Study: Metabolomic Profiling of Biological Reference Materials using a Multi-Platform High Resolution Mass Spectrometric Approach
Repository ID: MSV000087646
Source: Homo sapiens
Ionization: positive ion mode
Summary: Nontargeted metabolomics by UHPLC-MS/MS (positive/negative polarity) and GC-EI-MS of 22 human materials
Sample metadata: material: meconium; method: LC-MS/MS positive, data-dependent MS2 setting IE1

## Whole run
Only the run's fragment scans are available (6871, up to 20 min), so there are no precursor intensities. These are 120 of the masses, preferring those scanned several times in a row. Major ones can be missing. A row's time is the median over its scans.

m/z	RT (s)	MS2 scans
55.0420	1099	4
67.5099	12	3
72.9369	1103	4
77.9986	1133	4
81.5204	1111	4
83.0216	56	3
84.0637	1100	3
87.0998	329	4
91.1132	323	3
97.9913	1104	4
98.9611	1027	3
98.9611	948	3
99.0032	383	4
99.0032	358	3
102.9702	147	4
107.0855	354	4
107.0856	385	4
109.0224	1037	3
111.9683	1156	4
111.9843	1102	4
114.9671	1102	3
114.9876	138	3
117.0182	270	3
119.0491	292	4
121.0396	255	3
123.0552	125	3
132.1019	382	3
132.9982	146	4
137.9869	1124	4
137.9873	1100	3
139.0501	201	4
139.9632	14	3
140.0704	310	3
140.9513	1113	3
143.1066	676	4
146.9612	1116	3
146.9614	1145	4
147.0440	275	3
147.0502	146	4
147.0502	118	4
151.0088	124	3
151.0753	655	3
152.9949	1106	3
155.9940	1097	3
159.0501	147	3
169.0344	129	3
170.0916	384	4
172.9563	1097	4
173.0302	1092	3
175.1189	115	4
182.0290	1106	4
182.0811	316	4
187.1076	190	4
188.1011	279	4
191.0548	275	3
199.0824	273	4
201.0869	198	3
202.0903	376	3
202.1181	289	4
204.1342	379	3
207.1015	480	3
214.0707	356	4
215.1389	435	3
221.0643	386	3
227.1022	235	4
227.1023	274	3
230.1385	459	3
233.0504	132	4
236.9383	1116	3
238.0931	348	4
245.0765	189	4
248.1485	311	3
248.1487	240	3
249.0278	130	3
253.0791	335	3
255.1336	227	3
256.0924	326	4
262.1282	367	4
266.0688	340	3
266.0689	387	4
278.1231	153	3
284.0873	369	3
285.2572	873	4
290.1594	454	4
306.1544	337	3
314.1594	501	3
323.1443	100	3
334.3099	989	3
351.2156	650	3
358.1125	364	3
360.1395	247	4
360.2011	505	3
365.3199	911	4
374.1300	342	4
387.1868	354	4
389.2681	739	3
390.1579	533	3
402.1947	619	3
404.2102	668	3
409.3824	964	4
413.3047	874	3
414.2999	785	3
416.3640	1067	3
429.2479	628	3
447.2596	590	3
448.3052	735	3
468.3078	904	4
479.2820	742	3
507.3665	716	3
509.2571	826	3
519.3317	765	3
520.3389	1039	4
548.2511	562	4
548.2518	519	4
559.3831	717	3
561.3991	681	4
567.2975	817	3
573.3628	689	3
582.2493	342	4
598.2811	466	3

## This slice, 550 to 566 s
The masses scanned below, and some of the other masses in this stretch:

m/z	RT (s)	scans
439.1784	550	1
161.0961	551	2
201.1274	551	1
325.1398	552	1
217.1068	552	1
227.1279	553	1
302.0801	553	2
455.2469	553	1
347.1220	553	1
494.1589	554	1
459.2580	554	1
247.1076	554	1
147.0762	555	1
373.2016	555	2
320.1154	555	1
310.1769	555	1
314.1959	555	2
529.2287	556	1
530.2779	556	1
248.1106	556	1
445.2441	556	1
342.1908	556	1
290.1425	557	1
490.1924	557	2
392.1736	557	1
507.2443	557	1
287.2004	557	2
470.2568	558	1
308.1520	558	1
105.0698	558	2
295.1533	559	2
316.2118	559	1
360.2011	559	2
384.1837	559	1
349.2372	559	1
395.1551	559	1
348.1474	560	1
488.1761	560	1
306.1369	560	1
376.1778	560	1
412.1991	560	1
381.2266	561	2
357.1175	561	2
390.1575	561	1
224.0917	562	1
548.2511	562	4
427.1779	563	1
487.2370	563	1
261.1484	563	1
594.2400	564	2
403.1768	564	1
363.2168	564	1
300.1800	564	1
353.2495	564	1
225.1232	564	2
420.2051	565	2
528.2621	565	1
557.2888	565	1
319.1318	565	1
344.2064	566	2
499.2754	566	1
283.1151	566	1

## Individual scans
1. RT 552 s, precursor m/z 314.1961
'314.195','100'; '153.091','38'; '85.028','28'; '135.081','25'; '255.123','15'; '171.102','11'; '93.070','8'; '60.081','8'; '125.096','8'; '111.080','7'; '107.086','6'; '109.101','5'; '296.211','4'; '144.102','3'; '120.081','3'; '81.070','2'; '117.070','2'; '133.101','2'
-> Lipid: CAR 9:2;O (C16H27NO5, [M+H]+).
Peak assignments:
m/z 60.081 C3H10N+
m/z 81.070 C6H9+
m/z 85.028 C4H5O2+
m/z 93.070 C7H9+
m/z 107.086 C8H11+
m/z 109.101 C8H13+
m/z 111.080 C7H11O+
m/z 117.070 C9H9+
m/z 120.081 C8H10N+
m/z 125.096 C8H13O+
m/z 133.101 C10H13+
m/z 135.081 C9H11O+
m/z 144.102 C7H14NO2+
m/z 153.091 C9H13O2+
m/z 171.102 C9H15O3+
m/z 255.123 C13H19O5+ loss of C3H9N
m/z 314.195 C16H28NO5+ (precursor)

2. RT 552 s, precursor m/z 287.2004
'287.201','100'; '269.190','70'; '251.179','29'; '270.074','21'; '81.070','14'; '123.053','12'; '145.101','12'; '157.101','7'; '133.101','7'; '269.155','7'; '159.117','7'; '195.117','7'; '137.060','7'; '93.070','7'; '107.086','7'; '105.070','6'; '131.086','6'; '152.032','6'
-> Ion formula C19H27O2+; adduct and structure open. Estimated probability 1.00.
Peak assignments:
m/z 81.070 C6H9+
m/z 93.070 C7H9+
m/z 105.070 C8H9+
m/z 107.086 C8H11+
m/z 131.086 C10H11+
m/z 133.101 C10H13+
m/z 137.060 C8H9O2+
m/z 145.101 C11H13+
m/z 157.101 C12H13+
m/z 159.117 C12H15+
m/z 251.179 C19H23+ loss of 2 H2O
m/z 269.190 C19H25O+ loss of H2O
m/z 287.201 C19H27O2+ (precursor)
Candidates, with the chance of each:
CC12CCC3C(=CC=C4CC(O)CCC43C)C1CCC2=O as [M+H]+ 0.06
CC12CCC(O)CC1=CCC1C2CCC2(C)C(=O)CCC12O as [M+H-H2O]+ 0.03
7a hydroxy dhea, CC12CCC3C(C(O)C=C4CC(O)CCC43C)C1CCC2=O as [M+H-H2O]+ 0.03
something else 0.88

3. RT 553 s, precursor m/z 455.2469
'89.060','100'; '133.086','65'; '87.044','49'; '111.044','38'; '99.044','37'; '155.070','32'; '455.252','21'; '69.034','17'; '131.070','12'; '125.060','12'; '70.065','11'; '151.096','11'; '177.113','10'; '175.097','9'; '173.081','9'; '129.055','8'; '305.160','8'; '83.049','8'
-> By mass alone: 173.081 C8H13O4+, 155.070 C8H11O3+, 151.096 C6H15O4+, 133.086 C6H13O3+, 131.070 C6H11O3+, 129.055 C6H9O3+, 125.060 C7H9O2+, 111.044 C6H7O2+, 99.044 C5H7O2+, 89.060 C4H9O2+, 87.044 C4H7O2+, 83.049 C5H7O+, 70.065 C4H8N+, 69.034 C4H5O+.

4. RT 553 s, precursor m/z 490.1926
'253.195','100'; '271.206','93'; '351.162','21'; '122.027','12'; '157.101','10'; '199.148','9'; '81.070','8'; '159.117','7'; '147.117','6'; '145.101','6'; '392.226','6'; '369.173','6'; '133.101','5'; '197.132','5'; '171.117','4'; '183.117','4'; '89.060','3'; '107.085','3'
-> Ranked ion formulas (unconfirmed): C22H36NO7S2+ 0.12. By mass alone: 159.117 C12H15+, 157.101 C12H13+, 147.117 C11H15+, 145.101 C11H13+, 133.101 C10H13+, 81.070 C6H9+.

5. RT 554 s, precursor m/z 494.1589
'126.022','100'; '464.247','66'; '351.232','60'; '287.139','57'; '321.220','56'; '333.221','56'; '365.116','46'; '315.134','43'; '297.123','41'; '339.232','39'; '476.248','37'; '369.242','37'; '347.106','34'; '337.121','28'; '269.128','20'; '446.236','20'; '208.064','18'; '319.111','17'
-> Mass differences fit C5H7NO3 to 365.116.

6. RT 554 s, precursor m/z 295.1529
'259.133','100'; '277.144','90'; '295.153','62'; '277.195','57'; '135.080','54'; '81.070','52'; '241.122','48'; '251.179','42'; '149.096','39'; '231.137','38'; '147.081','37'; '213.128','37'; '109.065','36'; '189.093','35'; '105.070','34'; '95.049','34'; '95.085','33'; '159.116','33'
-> Mass differences fit 2 H2O to 259.133, 3 H2O to 241.122, CH2O2 + H2O to 231.137, C6H10O4 to 149.096. By mass alone: 159.116 C12H15+, 149.096 C10H13O+, 135.080 C9H11O+, 109.065 C7H9O+, 105.070 C8H9+, 95.085 C7H11+, 95.049 C6H7O+, 81.070 C6H9+.

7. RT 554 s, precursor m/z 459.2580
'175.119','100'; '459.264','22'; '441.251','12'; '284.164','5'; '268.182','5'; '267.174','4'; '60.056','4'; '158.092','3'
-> Ranked ion formulas (unconfirmed): C22H36N4NaO5+ 0.08.

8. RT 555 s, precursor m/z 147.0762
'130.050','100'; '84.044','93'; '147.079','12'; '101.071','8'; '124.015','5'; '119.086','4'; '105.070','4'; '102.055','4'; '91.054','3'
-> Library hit: Glutamine; C5H10N2O3; [M+H]+; NC(=O)CCC(N)C(=O)O. Isomers are not excluded.
Peak assignments:
m/z 84.044 C4H6NO+ loss of CH5NO2
m/z 101.071 C4H9N2O+ loss of CH2O2
m/z 102.055 C4H8NO2+ loss of CH3NO
m/z 130.050 C5H8NO3+ loss of NH3

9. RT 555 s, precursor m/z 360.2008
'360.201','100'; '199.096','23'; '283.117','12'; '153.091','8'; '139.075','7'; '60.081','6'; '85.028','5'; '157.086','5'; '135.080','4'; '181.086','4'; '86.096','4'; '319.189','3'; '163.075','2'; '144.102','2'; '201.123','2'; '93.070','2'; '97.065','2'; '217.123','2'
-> A weak lead: CAR 10:2;O3, C17H29NO7, [M+H]+. Estimated probability 0.52.
Peak assignments:
m/z 60.081 C3H10N+
m/z 85.028 C4H5O2+
m/z 86.096 C5H12N+
m/z 93.070 C7H9+
m/z 97.065 C6H9O+
m/z 135.080 C9H11O+
m/z 139.075 C8H11O2+
m/z 144.102 C7H14NO2+
m/z 153.091 C9H13O2+
m/z 157.086 C8H13O3+
m/z 163.075 C10H11O2+
m/z 181.086 C10H13O3+
m/z 199.096 C10H15O4+
m/z 217.123 C14H17O2+
m/z 283.117 C14H19O6+
m/z 360.201 C17H30NO7+ (precursor)

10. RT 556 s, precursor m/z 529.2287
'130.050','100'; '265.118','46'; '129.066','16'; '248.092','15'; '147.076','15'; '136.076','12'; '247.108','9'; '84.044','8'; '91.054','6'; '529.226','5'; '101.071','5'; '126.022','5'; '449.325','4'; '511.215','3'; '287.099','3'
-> Ion formula C26H33N4O8+; adduct and structure open. Estimated probability 1.00.
Peak assignments:
m/z 84.044 C4H6NO+
m/z 91.054 C7H7+
m/z 101.071 C4H9N2O+
m/z 129.066 C5H9N2O2+
m/z 130.050 C5H8NO3+
m/z 136.076 C8H10NO+
m/z 147.076 C5H11N2O3+
m/z 247.108 C13H15N2O3+
m/z 248.092 C13H14NO4+
m/z 265.118 C13H17N2O4+
m/z 529.226 C26H33N4O8+ (precursor)

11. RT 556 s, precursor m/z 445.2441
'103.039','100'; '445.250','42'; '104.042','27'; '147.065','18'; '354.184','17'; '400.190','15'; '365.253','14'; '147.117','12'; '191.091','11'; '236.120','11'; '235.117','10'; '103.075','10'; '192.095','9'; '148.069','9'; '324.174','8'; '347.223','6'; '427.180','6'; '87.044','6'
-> By mass alone: 147.117 C11H15+, 147.065 C6H11O4+, 103.075 C5H11O2+, 103.039 C4H7O3+, 87.044 C4H7O2+.

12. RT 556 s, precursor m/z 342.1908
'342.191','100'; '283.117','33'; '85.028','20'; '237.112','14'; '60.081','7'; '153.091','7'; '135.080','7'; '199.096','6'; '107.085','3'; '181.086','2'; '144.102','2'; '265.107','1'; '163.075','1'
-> Appears at about the same time as scan 9, and together they fit one molecule, C17H29NO7, as [M+H]+ there and [M+H-H2O]+ here. Going by this scan only: acylcarnitine; CAR 10:3;O2; C17H27NO6; [M+H]+. The places of the oxygens and of any double bond are not determined.
Peak assignments:
m/z 60.081 C3H10N+
m/z 85.028 C4H5O2+
m/z 107.085 C8H11+
m/z 135.080 C9H11O+
m/z 144.102 C7H14NO2+
m/z 153.091 C9H13O2+
m/z 181.086 C10H13O3+
m/z 199.096 C10H15O4+
m/z 237.112 C13H17O4+
m/z 265.107 C14H17O5+
m/z 283.117 C14H19O6+ loss of C3H9N
m/z 342.191 C17H28NO6+ (precursor)

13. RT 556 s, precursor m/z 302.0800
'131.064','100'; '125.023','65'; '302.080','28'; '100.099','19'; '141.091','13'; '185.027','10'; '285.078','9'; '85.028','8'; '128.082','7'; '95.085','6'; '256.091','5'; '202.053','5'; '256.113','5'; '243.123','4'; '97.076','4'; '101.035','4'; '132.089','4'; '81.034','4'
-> Likely CNC(=C[N+](=O)[O-])NCCSCc1ccc(C(=O)O)o1 (C11H15N3O5S, [M+H]+). Estimated probability 0.74.
Peak assignments:
m/z 85.028 C4H5O2+
m/z 95.085 C7H11+
m/z 97.076 C5H9N2+
m/z 101.035 C3H5N2O2+
m/z 125.023 C6H5O3+ from *Cc1ccc(C(=O)O)o1
m/z 128.082 C5H10N3O+
m/z 131.064 C5H11N2S+
m/z 141.091 C8H13O2+
m/z 185.027 C8H9O3S+ from *CCSCc1ccc(C(=O)O)o1
m/z 202.053 C8H12NO3S+ from *NCCSCc1ccc(C(=O)O)o1
m/z 302.080 C11H16N3O5S+ (precursor)
Candidates for C11H15N3O5S [M+H]+, with the chance of each:
CNC(=C[N+](=O)[O-])NCCSCc1ccc(C(=O)O)o1 0.74
something else 0.26

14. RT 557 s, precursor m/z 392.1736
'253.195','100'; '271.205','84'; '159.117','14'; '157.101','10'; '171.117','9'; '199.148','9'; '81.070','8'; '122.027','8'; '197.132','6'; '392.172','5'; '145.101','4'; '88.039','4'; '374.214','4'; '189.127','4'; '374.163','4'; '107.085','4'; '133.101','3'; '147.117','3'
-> Ranked ion formulas (unconfirmed): C20H27ClN3O3+ 0.48. By mass alone: 171.117 C13H15+, 159.117 C12H15+, 157.101 C12H13+, 81.070 C6H9+.

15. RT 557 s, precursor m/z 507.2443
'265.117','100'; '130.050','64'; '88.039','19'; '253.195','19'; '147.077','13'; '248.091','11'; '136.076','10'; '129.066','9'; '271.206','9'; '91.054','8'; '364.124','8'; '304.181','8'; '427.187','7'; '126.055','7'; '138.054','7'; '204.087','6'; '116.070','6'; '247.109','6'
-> Best ion formula, uncertain: C24H35N4O8+. Estimated probability 0.57.
Peak assignments:
m/z 88.039 C3H6NO2+
m/z 91.054 C7H7+
m/z 116.070 C5H10NO2+
m/z 126.055 C6H8NO2+
m/z 129.066 C5H9N2O2+
m/z 130.050 C5H8NO3+
m/z 136.076 C8H10NO+
m/z 138.054 C7H8NO2+
m/z 147.077 C5H11N2O3+
m/z 204.087 C8H14NO5+
m/z 247.109 C13H15N2O3+
m/z 248.091 C13H14NO4+
m/z 253.195 C19H25+
m/z 271.206 C19H27O+
m/z 427.187 C23H27N2O6+

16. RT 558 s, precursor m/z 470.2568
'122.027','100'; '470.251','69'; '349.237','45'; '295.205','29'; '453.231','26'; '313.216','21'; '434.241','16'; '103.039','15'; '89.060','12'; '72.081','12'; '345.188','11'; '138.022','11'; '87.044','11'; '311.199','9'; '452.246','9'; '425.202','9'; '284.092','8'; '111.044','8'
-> Ranked ion formulas (unconfirmed): C24H40NO6S+ 0.89. Under C24H40NO6S+: assigned product ions: 453.231 C24H37O6S+, 452.246 C24H38NO5S+, 349.237 C21H33O4+, 345.188 C21H29O2S+, 313.216 C21H29O2+, 295.205 C21H27O+, 138.022 C3H8NO3S+, 122.027 C3H8NO2S+, 111.044 C6H7O2+, 103.039 C4H7O3+, 87.044 C4H7O2+, 72.081 C4H10N+. Mass differences fit NH3 to 453.231.

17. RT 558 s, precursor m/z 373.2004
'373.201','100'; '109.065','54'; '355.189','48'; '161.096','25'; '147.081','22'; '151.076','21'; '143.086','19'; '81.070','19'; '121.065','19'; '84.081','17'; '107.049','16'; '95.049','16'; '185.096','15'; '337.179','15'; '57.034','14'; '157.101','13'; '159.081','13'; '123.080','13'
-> Mass differences fit H2O to 355.189, 2 H2O to 337.179. By mass alone: 157.101 C12H13+, 151.076 C9H11O2+, 143.086 C11H11+, 123.080 C8H11O+, 121.065 C8H9O+, 109.065 C7H9O+, 107.049 C7H7O+, 95.049 C6H7O+, 84.081 C5H10N+, 81.070 C6H9+, 57.034 C3H5O+.

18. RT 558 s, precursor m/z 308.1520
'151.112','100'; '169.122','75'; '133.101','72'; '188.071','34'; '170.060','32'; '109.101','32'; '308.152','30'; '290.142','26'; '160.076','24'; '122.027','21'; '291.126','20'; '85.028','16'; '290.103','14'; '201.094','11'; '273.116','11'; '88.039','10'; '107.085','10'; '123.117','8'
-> Best ion formula, uncertain: C13H26NO5S+. A better scan would help confirm this. Estimated probability 0.67.
Peak assignments:
m/z 85.028 C4H5O2+
m/z 88.039 C3H6NO2+
m/z 107.085 C8H11+
m/z 109.101 C8H13+
m/z 122.027 C3H8NO2S+
m/z 123.117 C9H15+
m/z 133.101 C10H13+
m/z 151.112 C10H15O+
m/z 160.076 C10H10NO+
m/z 169.122 C10H17O2+
m/z 201.094 C10H17O2S+
m/z 273.116 C13H21O4S+ loss of H2O + NH3
m/z 290.142 C13H24NO4S+ loss of H2O
m/z 291.126 C13H23O5S+ loss of NH3
m/z 308.152 C13H26NO5S+ (precursor)

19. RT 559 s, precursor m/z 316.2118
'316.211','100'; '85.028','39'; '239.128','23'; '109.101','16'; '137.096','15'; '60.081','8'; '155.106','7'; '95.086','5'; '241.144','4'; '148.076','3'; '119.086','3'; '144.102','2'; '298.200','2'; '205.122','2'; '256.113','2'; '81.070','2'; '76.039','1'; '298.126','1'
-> [M+H]+ of CAR 9:1;O, C16H29NO5 (rule-based lipid annotation). The places of the oxygens and of any double bond are not determined.
Peak assignments:
m/z 60.081 C3H10N+
m/z 85.028 C4H5O2+
m/z 95.086 C7H11+
m/z 109.101 C8H13+
m/z 119.086 C9H11+
m/z 137.096 C9H13O+
m/z 144.102 C7H14NO2+
m/z 148.076 C9H10NO+
m/z 155.106 C9H15O2+
m/z 205.122 C13H17O2+
m/z 239.128 C13H19O4+
m/z 241.144 C13H21O4+ loss of C3H9NO
m/z 316.211 C16H30NO5+ (precursor)

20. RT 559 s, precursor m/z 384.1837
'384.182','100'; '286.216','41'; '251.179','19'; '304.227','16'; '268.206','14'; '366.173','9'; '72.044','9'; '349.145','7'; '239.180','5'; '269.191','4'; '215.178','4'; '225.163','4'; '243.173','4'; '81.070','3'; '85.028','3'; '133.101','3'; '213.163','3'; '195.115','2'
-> Best ion formula, uncertain: C19H30NO5S+. Estimated probability 0.53.
Peak assignments:
m/z 72.044 C3H6NO+
m/z 81.070 C6H9+
m/z 85.028 C4H5O2+
m/z 133.101 C10H13+
m/z 213.163 C16H21+
m/z 215.178 C16H23+
m/z 239.180 C18H23+
m/z 243.173 C17H23O+
m/z 286.216 C19H28NO+ loss of H2O4S
m/z 304.227 C19H30NO2+ loss of SO3
m/z 366.173 C19H28NO4S+ loss of H2O
m/z 384.182 C19H30NO5S+ (precursor)

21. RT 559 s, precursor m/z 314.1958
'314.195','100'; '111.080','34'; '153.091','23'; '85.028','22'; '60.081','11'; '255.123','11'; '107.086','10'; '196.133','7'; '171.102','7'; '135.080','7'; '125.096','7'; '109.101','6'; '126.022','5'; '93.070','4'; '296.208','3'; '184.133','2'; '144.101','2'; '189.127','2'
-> Fragments are those of a acylcarnitine. Mass fits CAR 9:2;O, C16H27NO5, as [M+H]+. Only the carbons, unsaturation and extra oxygens of the chain are known.
Peak assignments:
m/z 60.081 C3H10N+
m/z 85.028 C4H5O2+
m/z 93.070 C7H9+
m/z 107.086 C8H11+
m/z 109.101 C8H13+
m/z 111.080 C7H11O+
m/z 125.096 C8H13O+
m/z 135.080 C9H11O+
m/z 144.101 C7H14NO2+
m/z 153.091 C9H13O2+
m/z 171.102 C9H15O3+
m/z 184.133 C10H18NO2+
m/z 189.127 C13H17O+
m/z 196.133 C11H18NO2+
m/z 255.123 C13H19O5+ loss of C3H9N
m/z 314.195 C16H28NO5+ (precursor)

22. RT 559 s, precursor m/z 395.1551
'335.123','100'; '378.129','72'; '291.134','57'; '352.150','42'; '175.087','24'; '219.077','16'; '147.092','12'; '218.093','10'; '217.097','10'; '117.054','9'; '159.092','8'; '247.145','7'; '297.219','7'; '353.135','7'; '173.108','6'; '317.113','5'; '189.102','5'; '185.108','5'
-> Likely formula C17H22N4O7 ([M+H]+, ion C17H23N4O7+). Estimated probability 0.91.
Peak assignments:
m/z 117.054 C5H9O3+
m/z 147.092 C9H11N2+
m/z 159.092 C10H11N2+
m/z 173.108 C11H13N2+
m/z 175.087 C10H11N2O+
m/z 185.108 C12H13N2+
m/z 189.102 C11H13N2O+
m/z 217.097 C12H13N2O2+
m/z 218.093 C11H12N3O2+
m/z 219.077 C11H11N2O3+
m/z 247.145 C14H19N2O2+
m/z 291.134 C15H19N2O4+
m/z 317.113 C16H17N2O5+ loss of CH6N2O2
m/z 335.123 C16H19N2O6+ loss of CH4N2O
m/z 352.150 C16H22N3O6+ loss of HNCO
m/z 353.135 C16H21N2O7+ loss of CH2N2
m/z 378.129 C17H20N3O7+ loss of NH3
Candidates for C17H22N4O7 [M+H]+, with the chance of each:
Cc1cc2nc(C(=O)NC(N)=O)c(=O)n(CC(O)C(O)C(O)CO)c2cc1C (in silico) 0.11
something else 0.89

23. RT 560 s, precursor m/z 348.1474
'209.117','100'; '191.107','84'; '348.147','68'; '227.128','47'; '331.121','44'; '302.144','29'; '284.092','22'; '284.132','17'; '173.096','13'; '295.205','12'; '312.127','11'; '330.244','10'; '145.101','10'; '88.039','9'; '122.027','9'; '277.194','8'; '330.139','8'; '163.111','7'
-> Likely formula C15H25NO6S ([M+H]+, ion C15H26NO6S+). Estimated probability 0.95.
Peak assignments:
m/z 88.039 C3H6NO2+
m/z 122.027 C3H8NO2S+
m/z 145.101 C11H13+
m/z 163.111 C11H15O+
m/z 173.096 C12H13O+
m/z 191.107 C12H15O2+
m/z 209.117 C12H17O3+
m/z 227.128 C12H19O4+
m/z 284.132 C14H22NO3S+ loss of CH2O2 + H2O
m/z 312.127 C15H22NO4S+ loss of 2 H2O
m/z 331.121 C15H23O6S+ loss of NH3
m/z 348.147 C15H26NO6S+ (precursor)

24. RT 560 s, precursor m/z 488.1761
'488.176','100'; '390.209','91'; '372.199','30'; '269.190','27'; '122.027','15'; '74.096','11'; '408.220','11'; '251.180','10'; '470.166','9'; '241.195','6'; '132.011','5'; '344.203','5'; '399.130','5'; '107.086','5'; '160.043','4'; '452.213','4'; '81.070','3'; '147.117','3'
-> Best ion formula, uncertain: C22H34NO7S2+. Estimated probability 0.88.
Peak assignments:
m/z 74.096 C4H12N+
m/z 107.086 C8H11+
m/z 122.027 C3H8NO2S+
m/z 132.011 C4H6NO2S+
m/z 160.043 C6H10NO2S+
m/z 241.195 C18H25+
m/z 251.180 C19H23+
m/z 269.190 C19H25O+
m/z 344.203 C21H30NOS+
m/z 390.209 C22H32NO3S+ loss of H2O4S
m/z 399.130 C19H27O5S2+ loss of C3H7NO2
m/z 408.220 C22H34NO4S+ loss of SO3
m/z 470.166 C22H32NO6S2+ loss of H2O
m/z 488.176 C22H34NO7S2+ (precursor)

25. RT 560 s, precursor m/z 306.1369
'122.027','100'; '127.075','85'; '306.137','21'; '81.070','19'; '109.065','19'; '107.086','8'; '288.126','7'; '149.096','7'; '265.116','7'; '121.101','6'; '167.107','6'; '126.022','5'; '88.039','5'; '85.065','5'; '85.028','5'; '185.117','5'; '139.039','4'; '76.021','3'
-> Likely formula C13H23NO5S ([M+H]+, ion C13H24NO5S+). Estimated probability 0.92.
Peak assignments:
m/z 81.070 C6H9+
m/z 85.028 C4H5O2+
m/z 85.065 C5H9O+
m/z 88.039 C3H6NO2+
m/z 107.086 C8H11+
m/z 109.065 C7H9O+
m/z 121.101 C9H13+
m/z 122.027 C3H8NO2S+
m/z 126.022 C2H8NO3S+
m/z 127.075 C7H11O2+
m/z 139.039 C7H7O3+
m/z 149.096 C10H13O+
m/z 167.107 C10H15O2+
m/z 185.117 C10H17O3+
m/z 288.126 C13H22NO4S+ loss of H2O
m/z 306.137 C13H24NO5S+ (precursor)

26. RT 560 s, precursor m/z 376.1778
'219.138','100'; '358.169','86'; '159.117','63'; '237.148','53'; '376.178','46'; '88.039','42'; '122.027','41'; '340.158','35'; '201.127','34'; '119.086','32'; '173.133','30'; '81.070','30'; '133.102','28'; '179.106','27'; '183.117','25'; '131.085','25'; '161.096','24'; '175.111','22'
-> Ranked ion formulas (unconfirmed): C17H30NO6S+ 0.87. The first would be C17H29NO6S as [M+H]+. Under C17H30NO6S+: assigned product ions: 358.169 C17H28NO5S+, 340.158 C17H26NO4S+, 237.148 C14H21O3+, 219.138 C14H19O2+, 201.127 C14H17O+, 183.117 C14H15+, 179.106 C11H15O2+, 175.111 C12H15O+, 173.133 C13H17+, 161.096 C11H13O+, 159.117 C12H15+, 133.102 C10H13+, 131.085 C10H11+, 122.027 C3H8NO2S+, 119.086 C9H11+, 88.039 C3H6NO2+, 81.070 C6H9+. Mass differences fit 2 H2O to 340.158.

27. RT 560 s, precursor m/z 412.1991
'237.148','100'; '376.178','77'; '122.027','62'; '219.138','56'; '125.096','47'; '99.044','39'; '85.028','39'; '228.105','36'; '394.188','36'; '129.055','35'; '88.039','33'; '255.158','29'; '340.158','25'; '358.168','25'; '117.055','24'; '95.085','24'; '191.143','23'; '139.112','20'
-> Ranked ion formulas (unconfirmed): C17H34NO8S+ 0.31. Mass differences fit H2O to 394.188, 2 H2O to 376.178, 3 H2O to 358.168. By mass alone: 139.112 C9H15O+, 129.055 C6H9O3+, 125.096 C8H13O+, 117.055 C5H9O3+, 99.044 C5H7O2+, 95.085 C7H11+, 88.039 C3H6NO2+, 85.028 C4H5O2+.

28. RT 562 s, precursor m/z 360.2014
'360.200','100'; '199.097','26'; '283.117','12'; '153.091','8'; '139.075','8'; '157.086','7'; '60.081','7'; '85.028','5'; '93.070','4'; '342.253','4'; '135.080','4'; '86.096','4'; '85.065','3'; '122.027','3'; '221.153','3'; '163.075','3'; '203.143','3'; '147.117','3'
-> A weak lead: CAR 10:2;O3, C17H29NO7, [M+H]+. Estimated probability 0.51.
Peak assignments:
m/z 60.081 C3H10N+
m/z 85.028 C4H5O2+
m/z 85.065 C5H9O+
m/z 86.096 C5H12N+
m/z 93.070 C7H9+
m/z 135.080 C9H11O+
m/z 139.075 C8H11O2+
m/z 147.117 C11H15+
m/z 153.091 C9H13O2+
m/z 157.086 C8H13O3+
m/z 163.075 C10H11O2+
m/z 199.097 C10H15O4+
m/z 203.143 C14H19O+
m/z 221.153 C14H21O2+
m/z 283.117 C14H19O6+
m/z 360.200 C17H30NO7+ (precursor)

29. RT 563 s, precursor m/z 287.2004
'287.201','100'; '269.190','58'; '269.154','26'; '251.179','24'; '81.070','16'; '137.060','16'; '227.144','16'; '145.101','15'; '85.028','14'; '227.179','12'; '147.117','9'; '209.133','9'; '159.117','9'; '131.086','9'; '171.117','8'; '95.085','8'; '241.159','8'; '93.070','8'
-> Ion formula C19H27O2+; adduct and structure open. Estimated probability 1.00.
Peak assignments:
m/z 81.070 C6H9+
m/z 85.028 C4H5O2+
m/z 93.070 C7H9+
m/z 95.085 C7H11+
m/z 131.086 C10H11+
m/z 137.060 C8H9O2+
m/z 145.101 C11H13+
m/z 147.117 C11H15+
m/z 159.117 C12H15+
m/z 171.117 C13H15+
m/z 209.133 C16H17+
m/z 227.144 C16H19O+ loss of C3H8O
m/z 227.179 C17H23+ loss of C2H4O2
m/z 241.159 C17H21O+ loss of C2H6O
m/z 251.179 C19H23+ loss of 2 H2O
m/z 269.190 C19H25O+ loss of H2O
m/z 287.201 C19H27O2+ (precursor)

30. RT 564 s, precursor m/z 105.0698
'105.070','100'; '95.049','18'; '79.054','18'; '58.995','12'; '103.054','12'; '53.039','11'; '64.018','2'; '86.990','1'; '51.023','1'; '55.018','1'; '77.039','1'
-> Ion formula C8H9+; adduct and structure open.

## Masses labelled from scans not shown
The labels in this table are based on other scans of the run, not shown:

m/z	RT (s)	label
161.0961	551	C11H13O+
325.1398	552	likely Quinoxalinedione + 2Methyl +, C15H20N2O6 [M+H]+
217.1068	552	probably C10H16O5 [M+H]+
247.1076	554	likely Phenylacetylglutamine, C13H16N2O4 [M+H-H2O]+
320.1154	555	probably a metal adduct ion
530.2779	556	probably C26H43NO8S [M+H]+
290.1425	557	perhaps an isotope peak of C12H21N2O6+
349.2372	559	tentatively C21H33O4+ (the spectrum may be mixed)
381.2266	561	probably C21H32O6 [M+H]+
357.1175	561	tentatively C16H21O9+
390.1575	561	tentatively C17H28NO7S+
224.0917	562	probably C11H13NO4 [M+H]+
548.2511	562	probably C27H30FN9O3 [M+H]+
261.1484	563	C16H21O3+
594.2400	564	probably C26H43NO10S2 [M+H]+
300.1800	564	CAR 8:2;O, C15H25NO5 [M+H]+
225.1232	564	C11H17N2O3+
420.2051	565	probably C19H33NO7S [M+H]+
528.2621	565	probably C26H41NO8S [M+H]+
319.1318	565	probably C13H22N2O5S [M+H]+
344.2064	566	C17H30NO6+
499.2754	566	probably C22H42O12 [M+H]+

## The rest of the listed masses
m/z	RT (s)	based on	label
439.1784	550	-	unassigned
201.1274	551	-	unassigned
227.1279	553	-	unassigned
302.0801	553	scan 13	likely CNC(=C[N+](=O)[O-])NCCSCc1ccc(C(=O)O)o1, C11H15N3O5S [M+H]+
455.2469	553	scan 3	unassigned
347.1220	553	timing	probably [M+Na]+ of the molecule that gives 325.1398 (likely Quinoxalinedione + 2Methyl +)
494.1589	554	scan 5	unassigned
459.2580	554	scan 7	unassigned
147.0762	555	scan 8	putatively Glutamine, C5H10N2O3 [M+H]+
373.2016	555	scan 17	unassigned
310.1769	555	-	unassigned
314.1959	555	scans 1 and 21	CAR 9:2;O, C16H27NO5 [M+H]+
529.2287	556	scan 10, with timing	probably [2M+H]+ of the molecule that gives 247.1076 (likely Phenylacetylglutamine)
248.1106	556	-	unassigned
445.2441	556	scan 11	unassigned
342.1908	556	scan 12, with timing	CAR 10:3;O2, C17H27NO6 [M+H]+, though it may just be [M+H-H2O]+ of the molecule that gives 360.2011 (tentatively CAR 10:2;O3)
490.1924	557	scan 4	unassigned
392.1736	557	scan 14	unassigned
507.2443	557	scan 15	tentatively C24H35N4O8+
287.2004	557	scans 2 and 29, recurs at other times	C19H27O2+ (perhaps background, or a peak's tail)
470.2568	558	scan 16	unassigned
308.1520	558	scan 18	tentatively C13H26NO5S+
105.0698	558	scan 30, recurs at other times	probably C8H9+ (perhaps background, or a peak's tail)
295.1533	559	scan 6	unassigned
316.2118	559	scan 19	CAR 9:1;O, C16H29NO5 [M+H]+
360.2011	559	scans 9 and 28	tentatively CAR 10:2;O3, C17H29NO7 [M+H]+
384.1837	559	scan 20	tentatively C19H30NO5S+
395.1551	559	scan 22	probably C17H22N4O7 [M+H]+
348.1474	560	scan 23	probably C15H25NO6S [M+H]+
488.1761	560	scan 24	tentatively C22H34NO7S2+
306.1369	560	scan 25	probably C13H23NO5S [M+H]+
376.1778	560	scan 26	unassigned
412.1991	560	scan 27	unassigned
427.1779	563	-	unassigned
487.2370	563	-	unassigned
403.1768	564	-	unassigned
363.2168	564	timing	probably [M+H-H2O]+ of the molecule that gives 381.2266 (C21H32O6)
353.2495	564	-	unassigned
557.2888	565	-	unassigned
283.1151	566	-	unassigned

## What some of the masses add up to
- At 552 s, 2 masses probably come from one molecule, likely Quinoxalinedione + 2Methyl + (C15H20N2O6): 325.1398 [M+H]+ and 347.1220 [M+Na]+.
- At 554 s, 2 masses probably come from one molecule, likely Phenylacetylglutamine (C13H16N2O4): 247.1076 [M+H-H2O]+ and 529.2287 [2M+H]+.
- At 561 s, 2 masses probably come from one molecule, C21H32O6: 381.2266 [M+H]+ and 363.2168 [M+H-H2O]+.